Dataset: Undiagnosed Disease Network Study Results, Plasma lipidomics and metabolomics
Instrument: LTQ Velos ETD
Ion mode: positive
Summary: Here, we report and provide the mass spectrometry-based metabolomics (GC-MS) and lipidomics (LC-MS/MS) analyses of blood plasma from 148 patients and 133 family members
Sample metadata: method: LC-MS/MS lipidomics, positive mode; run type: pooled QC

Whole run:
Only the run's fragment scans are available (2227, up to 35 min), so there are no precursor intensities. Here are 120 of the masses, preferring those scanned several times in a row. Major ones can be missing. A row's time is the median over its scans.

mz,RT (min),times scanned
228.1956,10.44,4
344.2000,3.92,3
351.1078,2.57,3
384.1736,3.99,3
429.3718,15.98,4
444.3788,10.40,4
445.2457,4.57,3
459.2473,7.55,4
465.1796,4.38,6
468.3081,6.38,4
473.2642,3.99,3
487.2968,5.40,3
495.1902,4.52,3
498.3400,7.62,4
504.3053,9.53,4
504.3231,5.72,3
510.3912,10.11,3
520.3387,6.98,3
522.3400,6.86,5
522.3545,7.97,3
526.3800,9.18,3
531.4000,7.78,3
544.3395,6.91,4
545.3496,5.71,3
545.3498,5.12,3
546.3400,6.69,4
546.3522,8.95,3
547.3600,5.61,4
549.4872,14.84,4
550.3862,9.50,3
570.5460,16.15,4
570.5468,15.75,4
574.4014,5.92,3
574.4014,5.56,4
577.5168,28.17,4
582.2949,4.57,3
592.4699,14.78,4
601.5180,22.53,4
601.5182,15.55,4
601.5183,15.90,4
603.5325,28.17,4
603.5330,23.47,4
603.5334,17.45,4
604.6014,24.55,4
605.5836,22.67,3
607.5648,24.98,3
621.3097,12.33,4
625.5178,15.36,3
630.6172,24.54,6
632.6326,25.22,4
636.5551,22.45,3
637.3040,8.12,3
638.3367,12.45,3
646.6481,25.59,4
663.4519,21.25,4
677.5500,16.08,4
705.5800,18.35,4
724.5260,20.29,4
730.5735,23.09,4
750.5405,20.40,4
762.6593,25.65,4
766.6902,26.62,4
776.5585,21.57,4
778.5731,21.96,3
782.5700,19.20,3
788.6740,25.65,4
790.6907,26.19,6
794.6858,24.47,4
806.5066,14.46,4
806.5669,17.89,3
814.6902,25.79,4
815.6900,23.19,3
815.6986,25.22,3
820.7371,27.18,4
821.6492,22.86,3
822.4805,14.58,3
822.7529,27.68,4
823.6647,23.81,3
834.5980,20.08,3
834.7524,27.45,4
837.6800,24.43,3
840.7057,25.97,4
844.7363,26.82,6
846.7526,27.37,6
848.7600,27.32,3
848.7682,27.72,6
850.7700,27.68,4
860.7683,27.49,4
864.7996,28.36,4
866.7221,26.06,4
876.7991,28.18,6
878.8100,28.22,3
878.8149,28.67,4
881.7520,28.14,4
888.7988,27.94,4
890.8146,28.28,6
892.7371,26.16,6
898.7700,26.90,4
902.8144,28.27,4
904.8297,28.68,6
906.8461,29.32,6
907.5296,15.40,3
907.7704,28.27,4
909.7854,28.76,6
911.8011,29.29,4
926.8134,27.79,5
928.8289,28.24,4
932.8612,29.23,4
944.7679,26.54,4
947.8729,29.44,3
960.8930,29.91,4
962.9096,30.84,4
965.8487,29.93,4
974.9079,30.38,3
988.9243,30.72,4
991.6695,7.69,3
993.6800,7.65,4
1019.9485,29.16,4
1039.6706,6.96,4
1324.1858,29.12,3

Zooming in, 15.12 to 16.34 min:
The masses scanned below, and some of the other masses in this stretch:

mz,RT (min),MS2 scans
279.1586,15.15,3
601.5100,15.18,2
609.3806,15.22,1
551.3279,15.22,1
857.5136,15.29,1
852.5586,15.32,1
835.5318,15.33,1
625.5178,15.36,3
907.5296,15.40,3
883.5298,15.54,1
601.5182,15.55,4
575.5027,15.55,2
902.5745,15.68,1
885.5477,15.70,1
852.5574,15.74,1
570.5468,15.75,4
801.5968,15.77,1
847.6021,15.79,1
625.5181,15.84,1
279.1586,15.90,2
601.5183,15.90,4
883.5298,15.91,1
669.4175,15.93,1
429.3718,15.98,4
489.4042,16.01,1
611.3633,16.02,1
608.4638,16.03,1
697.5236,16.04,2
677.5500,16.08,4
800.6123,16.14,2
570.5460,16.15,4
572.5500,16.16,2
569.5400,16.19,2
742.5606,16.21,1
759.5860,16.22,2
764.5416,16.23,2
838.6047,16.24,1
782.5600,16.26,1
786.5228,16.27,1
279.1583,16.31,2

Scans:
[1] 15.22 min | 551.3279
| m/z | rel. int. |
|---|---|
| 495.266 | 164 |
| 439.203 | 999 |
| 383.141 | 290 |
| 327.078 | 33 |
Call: Tentatively bis(2,4-ditert-butylphenyl) phenyl phosphate, CC(C)(C)c1ccc(OP(=O)(Oc2ccccc2)Oc2ccc(C(C)(C)C)cc2C(C)(C)C)c(C(C)(C)C)c1 (C34H47O4P, [M+H]+). Class: Organic phosphoric acids and derivatives.
Chance of each structure for C34H47O4P [M+H]+: bis(2,4-ditert-butylphenyl) phenyl phosphate, CC(C)(C)c1ccc(OP(=O)(Oc2ccccc2)Oc2ccc(C(C)(C)C)cc2C(C)(C)C)c(C(C)(C)C)c1, p=55% | not listed, p=45%
Peak assignments: 495.266 C30H40O4P+ | 439.203 C26H32O4P+ | 383.141 C22H24O4P+

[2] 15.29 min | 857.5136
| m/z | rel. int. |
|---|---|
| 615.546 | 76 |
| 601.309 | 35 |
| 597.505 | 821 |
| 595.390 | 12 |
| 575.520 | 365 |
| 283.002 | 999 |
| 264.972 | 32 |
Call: Best ion formula, uncertain: C43H79NaO13P+. Class: Glycerophospholipids. This scan alone may not settle the call.
Peak assignments: 597.505 C34H70NaO6+ | 575.520 C41H67O+

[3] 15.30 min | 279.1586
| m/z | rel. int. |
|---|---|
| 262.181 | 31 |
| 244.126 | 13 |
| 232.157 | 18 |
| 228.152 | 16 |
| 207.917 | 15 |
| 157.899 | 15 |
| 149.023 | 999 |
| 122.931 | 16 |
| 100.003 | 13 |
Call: C16H23O4+; most likely C16H22O4 as [M+H]+. No structure assigned. Class: Benzene and substituted derivatives.
Chance of each structure for C16H22O4 [M+H]+: Diisobutyl phthalate, CC(C)COC(=O)c1ccccc1C(=O)OCC(C)C, p=29% | Dibutyl phthalate, CCCCOC(=O)c1ccccc1C(=O)OCCCC, p=9% | Octyl hydrogen phthalate, CCCCCCCCOC(=O)c1ccccc1C(=O)O, p=6% | not listed, p=56%
Peak assignments: 149.023 C8H5O3+

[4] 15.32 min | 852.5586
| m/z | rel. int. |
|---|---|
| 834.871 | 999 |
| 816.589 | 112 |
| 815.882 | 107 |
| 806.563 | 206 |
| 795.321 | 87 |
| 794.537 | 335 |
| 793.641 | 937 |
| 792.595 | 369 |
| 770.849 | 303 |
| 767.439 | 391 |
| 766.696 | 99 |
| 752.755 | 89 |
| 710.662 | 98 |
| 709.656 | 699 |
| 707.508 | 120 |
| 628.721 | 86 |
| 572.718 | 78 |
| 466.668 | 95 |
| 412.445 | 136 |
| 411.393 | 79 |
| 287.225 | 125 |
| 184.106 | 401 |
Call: Best ion formula, uncertain: C43H83NO13P+. Another ion of the same compound would help confirm this. Much of the strong signal is not assigned to this ion.

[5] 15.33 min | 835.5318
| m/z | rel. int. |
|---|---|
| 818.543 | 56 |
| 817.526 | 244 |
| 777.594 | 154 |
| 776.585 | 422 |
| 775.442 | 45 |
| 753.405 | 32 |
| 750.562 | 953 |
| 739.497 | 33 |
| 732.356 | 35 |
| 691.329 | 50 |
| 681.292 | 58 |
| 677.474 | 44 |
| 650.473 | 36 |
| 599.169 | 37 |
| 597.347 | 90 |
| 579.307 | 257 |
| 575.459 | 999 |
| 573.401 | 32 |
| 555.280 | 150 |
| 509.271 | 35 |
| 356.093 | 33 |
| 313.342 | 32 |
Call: Best ion formula, uncertain: C48H76NaO10+. This scan alone may not settle the call. Much of the strong signal is not assigned to this ion.

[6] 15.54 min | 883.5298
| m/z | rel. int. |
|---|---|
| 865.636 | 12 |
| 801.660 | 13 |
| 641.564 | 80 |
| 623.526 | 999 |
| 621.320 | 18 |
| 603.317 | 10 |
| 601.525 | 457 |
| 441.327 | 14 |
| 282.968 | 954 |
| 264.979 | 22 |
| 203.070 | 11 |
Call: Best ion formula, uncertain: C47H80O13P+. This scan alone may not settle the call.

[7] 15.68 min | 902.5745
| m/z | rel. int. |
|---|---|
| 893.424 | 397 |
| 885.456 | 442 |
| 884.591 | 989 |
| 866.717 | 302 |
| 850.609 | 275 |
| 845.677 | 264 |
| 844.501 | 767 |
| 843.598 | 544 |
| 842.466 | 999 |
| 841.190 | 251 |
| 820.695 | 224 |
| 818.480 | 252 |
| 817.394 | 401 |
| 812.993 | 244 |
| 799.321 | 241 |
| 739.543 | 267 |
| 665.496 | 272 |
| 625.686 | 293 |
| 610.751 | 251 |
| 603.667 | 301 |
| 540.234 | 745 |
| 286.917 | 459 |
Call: Best ion formula, uncertain: C47H85NO13P+. Another ion of the same compound would help confirm this. Much of the strong signal is not assigned to this ion.

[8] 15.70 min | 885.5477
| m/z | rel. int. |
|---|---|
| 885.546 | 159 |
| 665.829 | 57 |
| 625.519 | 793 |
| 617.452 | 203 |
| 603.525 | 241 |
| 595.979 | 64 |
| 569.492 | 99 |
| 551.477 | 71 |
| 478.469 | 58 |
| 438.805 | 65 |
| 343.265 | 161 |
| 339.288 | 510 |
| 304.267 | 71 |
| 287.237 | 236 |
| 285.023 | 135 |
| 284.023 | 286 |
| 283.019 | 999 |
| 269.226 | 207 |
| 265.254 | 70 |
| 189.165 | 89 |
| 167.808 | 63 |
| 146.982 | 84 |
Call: Best ion formula, uncertain: C47H82O13P+.
Peak assignments: 885.546 C47H82O13P+ precursor | 625.519 C41H69O4+ | 617.452 C34H66O7P+ | 569.492 C38H65O3+ | 339.288 C21H39O3+ | 287.237 C20H31O+ | 269.226 C20H29+ | 189.165 C14H21+

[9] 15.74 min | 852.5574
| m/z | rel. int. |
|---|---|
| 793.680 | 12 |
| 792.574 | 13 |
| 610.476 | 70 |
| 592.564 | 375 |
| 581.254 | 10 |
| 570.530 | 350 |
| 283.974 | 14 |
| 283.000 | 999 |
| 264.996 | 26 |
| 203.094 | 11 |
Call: Best ion formula, uncertain: C48H79NNaO10+. Another ion of the same compound would help confirm this.

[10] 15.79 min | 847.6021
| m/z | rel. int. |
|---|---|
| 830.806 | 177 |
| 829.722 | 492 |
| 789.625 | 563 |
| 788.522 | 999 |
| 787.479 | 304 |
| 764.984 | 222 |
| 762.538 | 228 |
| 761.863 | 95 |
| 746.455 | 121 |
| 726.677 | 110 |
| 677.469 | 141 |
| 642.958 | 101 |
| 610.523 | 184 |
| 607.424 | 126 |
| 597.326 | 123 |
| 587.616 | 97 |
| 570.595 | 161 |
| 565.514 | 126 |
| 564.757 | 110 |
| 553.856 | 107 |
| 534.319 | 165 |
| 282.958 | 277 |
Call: Best ion formula, uncertain: C48H83N2O10+. This scan alone may not settle the call.

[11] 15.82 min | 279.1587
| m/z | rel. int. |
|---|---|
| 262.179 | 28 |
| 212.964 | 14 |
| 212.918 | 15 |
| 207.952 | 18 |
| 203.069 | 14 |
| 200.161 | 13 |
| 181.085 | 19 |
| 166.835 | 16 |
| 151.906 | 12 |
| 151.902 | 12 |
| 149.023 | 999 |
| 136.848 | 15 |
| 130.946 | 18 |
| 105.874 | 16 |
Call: C16H23O4+; most likely C16H22O4 as [M+H]+. No structure assigned. Class: Benzene and substituted derivatives.
Chance of each structure for C16H22O4 [M+H]+: Diisobutyl phthalate, CC(C)COC(=O)c1ccccc1C(=O)OCC(C)C, p=10% | Dibutyl phthalate, CCCCOC(=O)c1ccccc1C(=O)OCCCC, p=9% | Octyl hydrogen phthalate, CCCCCCCCOC(=O)c1ccccc1C(=O)O, p=8% | 2-Methyl butyl propyl phthalate, CCCOC(=O)c1ccccc1C(=O)OCC(C)CC, p=3% | not listed, p=70%
Peak assignments: 149.023 C8H5O3+

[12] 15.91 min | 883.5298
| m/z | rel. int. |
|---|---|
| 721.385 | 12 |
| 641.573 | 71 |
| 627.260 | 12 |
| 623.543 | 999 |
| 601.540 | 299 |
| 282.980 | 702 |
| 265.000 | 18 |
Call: Best ion formula, uncertain: C47H80O13P+. This scan alone may not settle the call.

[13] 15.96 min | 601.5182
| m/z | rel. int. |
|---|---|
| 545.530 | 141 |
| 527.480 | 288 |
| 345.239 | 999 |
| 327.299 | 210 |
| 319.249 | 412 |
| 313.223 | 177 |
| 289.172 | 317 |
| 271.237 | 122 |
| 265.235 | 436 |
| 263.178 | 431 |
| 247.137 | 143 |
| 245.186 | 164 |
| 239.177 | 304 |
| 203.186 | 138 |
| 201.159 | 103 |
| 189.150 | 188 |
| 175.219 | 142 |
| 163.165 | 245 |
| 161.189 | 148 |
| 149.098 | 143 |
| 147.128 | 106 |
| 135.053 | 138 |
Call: Ion formula C39H69O4+; adduct and structure open. This scan alone may not settle the call. Much of the strong signal is not assigned to this ion.

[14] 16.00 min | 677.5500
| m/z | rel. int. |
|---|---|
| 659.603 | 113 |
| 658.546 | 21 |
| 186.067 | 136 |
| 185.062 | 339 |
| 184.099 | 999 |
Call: Reads as inorganic or metal-containing ion. This scan alone may not settle the call.

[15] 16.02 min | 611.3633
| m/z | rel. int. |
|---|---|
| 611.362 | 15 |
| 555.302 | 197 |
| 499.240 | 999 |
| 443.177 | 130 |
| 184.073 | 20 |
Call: Best ion formula, uncertain: C40H52O3P+.
Chance of each structure for C40H51O3P [M+H]+: CC(C)(C)c1ccc(OP(Oc2ccc(-c3ccccc3)cc2)Oc2ccc(C(C)(C)C)cc2C(C)(C)C)c(C(C)(C)C)c1 (in silico), p=10% | not listed, p=90%
Peak assignments: 611.362 C40H52O3P+ precursor | 555.302 C36H44O3P+ | 499.240 C32H36O3P+ | 443.177 C28H28O3P+

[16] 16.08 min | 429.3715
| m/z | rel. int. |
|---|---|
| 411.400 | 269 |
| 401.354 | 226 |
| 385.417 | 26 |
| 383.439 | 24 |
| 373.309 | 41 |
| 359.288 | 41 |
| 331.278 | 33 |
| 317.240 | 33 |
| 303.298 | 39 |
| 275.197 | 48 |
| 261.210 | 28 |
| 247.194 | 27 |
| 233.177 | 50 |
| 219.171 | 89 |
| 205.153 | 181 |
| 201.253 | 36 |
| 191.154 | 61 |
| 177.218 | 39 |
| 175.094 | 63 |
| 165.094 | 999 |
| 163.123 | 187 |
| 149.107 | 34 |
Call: Ion formula C29H49O2+; adduct and structure open. This scan alone may not settle the call. Much of the strong signal is not assigned to this ion.

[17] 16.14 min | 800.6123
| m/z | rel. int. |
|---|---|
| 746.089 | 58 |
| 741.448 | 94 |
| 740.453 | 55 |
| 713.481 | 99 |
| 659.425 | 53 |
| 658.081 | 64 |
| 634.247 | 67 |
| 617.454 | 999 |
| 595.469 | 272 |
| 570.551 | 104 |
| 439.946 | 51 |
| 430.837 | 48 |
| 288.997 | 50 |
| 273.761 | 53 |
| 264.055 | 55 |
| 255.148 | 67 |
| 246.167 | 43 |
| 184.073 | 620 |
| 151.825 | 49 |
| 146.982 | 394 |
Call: C45H87NO8P+; most likely C45H86NO8P as [M+H]+. No structure assigned. Class: Glycerophospholipids. This scan alone may not settle the call.
Peak assignments: 617.454 C34H66O7P+ | 595.469 C32H68O7P+ | 184.073 C5H15NO4P+

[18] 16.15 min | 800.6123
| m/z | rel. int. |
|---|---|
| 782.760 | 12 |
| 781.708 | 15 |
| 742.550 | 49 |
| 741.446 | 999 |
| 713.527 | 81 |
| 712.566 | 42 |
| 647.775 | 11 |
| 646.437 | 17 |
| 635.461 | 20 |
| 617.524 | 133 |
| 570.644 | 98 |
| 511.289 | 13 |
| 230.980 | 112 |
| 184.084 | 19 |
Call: Best ion formula, uncertain: C45H87NO8P+. This scan alone may not settle the call. Much of the strong signal is not assigned to this ion.

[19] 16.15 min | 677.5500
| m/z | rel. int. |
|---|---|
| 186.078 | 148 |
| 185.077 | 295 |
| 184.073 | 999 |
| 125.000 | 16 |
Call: Best ion formula, uncertain: C37H76N2O6P+. The selected precursor is its M+2 isotope peak.

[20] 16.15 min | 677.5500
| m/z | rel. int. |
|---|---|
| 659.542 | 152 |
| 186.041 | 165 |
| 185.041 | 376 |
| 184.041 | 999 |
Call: Best ion formula, uncertain: C37H76N2O6P+. The selected precursor is its M+2 isotope peak.

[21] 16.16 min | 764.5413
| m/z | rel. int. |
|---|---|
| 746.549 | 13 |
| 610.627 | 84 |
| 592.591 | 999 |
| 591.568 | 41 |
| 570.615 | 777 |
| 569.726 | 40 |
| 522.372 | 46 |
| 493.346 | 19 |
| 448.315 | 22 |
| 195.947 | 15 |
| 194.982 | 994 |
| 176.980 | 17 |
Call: Best ion formula, uncertain: C40H79NO10P+. This scan alone may not settle the call.

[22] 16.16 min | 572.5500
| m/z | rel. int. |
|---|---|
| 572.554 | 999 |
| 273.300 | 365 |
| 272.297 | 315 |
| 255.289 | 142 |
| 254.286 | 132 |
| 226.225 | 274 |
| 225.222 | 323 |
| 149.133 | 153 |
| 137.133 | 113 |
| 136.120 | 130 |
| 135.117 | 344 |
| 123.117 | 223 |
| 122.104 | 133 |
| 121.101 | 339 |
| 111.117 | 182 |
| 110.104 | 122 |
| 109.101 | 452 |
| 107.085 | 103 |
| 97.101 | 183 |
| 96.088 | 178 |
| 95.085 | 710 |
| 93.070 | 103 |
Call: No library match. No formula scored well. Low-mass fragments fit 149.133 C11H17+, 137.133 C10H17+, 135.117 C10H15+, 123.117 C9H15+, 121.101 C9H13+, 111.117 C8H15+, 109.101 C8H13+, 107.085 C8H11+, 97.101 C7H13+, 95.085 C7H11+, 93.070 C7H9+.

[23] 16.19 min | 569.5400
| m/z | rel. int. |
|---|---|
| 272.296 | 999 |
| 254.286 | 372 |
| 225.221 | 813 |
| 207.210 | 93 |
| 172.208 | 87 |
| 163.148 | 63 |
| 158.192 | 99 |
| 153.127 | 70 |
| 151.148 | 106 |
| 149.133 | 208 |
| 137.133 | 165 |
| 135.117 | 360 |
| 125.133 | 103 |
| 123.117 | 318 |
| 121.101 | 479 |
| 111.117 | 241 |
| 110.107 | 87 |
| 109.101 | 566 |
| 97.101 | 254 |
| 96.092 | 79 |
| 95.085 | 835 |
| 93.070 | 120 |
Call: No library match. No formula scored well. Low-mass fragments fit 163.148 C12H19+, 151.148 C11H19+, 149.133 C11H17+, 137.133 C10H17+, 135.117 C10H15+, 125.133 C9H17+, 123.117 C9H15+, 121.101 C9H13+, 111.117 C8H15+, 109.101 C8H13+, 97.101 C7H13+, 95.085 C7H11+, 93.070 C7H9+.

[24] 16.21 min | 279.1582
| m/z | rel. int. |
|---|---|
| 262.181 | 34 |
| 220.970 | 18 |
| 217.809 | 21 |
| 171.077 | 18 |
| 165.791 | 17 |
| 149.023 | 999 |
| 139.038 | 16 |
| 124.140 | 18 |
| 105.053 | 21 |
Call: C16H23O4+; most likely C16H22O4 as [M+H]+. No structure assigned.
Peak assignments: 149.023 C8H5O3+

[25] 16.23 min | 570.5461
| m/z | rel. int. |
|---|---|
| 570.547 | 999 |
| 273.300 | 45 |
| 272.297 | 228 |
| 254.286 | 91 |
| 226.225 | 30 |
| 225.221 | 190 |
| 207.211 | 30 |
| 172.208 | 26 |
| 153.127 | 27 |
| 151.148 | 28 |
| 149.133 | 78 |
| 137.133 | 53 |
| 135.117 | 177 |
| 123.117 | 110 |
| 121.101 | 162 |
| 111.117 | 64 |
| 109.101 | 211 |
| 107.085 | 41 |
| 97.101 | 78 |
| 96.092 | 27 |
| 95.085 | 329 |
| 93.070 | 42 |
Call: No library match. No formula scored well. Low-mass fragments fit 153.127 C10H17O+, 151.148 C11H19+, 149.133 C11H17+, 137.133 C10H17+, 135.117 C10H15+, 123.117 C9H15+, 121.101 C9H13+, 111.117 C8H15+, 109.101 C8H13+, 107.085 C8H11+, 97.101 C7H13+, 95.085 C7H11+, 93.070 C7H9+.

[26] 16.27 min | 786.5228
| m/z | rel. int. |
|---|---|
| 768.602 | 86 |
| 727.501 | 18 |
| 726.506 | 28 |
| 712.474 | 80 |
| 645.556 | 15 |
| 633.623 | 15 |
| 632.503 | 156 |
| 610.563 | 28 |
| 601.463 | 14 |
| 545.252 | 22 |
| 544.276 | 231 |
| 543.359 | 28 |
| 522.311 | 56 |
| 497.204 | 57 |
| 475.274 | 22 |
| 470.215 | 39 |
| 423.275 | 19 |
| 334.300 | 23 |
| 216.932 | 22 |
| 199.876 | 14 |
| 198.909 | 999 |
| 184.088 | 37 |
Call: Best ion formula, uncertain: C40H78NNaO10P+. Another ion of the same compound would help confirm this.

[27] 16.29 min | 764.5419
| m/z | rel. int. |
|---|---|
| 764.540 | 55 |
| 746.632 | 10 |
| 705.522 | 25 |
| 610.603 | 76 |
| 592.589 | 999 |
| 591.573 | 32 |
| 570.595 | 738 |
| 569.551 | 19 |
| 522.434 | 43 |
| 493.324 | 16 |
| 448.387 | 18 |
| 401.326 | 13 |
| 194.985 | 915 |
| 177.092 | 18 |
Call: Best ion formula, uncertain: C40H79NO10P+.

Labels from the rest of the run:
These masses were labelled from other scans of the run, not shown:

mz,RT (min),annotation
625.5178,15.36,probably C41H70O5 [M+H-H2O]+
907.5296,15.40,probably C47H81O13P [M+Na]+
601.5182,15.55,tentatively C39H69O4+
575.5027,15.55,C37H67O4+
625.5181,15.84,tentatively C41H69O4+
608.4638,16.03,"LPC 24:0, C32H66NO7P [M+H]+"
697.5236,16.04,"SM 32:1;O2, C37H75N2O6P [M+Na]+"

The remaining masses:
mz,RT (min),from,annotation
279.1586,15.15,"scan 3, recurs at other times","probably C16H22O4 [M+H]+ (perhaps background, or a peak's tail)"
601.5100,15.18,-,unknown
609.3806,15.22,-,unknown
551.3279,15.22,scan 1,"tentatively bis(2,4-ditert-butylphenyl) phenyl phosphate, C34H47O4P [M+H]+, usually a lab contaminant"
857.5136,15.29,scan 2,tentatively C43H79NaO13P+
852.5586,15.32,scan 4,tentatively C43H83NO13P+ (the spectrum may be mixed)
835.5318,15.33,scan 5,tentatively C48H76NaO10+ (the spectrum may be mixed)
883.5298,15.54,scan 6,tentatively C47H80O13P+
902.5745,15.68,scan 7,tentatively C47H85NO13P+ (the spectrum may be mixed)
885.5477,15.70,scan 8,tentatively C47H82O13P+
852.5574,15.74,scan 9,tentatively C48H79NNaO10+
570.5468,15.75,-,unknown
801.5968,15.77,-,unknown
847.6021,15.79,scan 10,tentatively C48H83N2O10+
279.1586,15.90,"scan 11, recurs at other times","probably C16H22O4 [M+H]+ (perhaps background, or a peak's tail)"
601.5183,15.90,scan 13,probably C39H69O4+ (the spectrum may be mixed)
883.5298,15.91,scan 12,tentatively C47H80O13P+
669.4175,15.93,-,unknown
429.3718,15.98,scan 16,probably C29H49O2+ (the spectrum may be mixed)
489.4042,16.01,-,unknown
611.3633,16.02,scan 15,tentatively C40H52O3P+
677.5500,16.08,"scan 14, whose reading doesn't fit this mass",unknown
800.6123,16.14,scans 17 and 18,probably C45H86NO8P [M+H]+
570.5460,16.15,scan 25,unknown
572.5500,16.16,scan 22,unknown
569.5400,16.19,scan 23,unknown
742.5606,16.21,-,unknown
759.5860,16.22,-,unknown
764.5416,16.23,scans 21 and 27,tentatively C40H79NO10P+
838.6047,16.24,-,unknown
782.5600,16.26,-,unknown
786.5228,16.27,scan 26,tentatively C40H78NNaO10P+
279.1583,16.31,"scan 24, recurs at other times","probably C16H22O4 [M+H]+ (perhaps background, or a peak's tail)"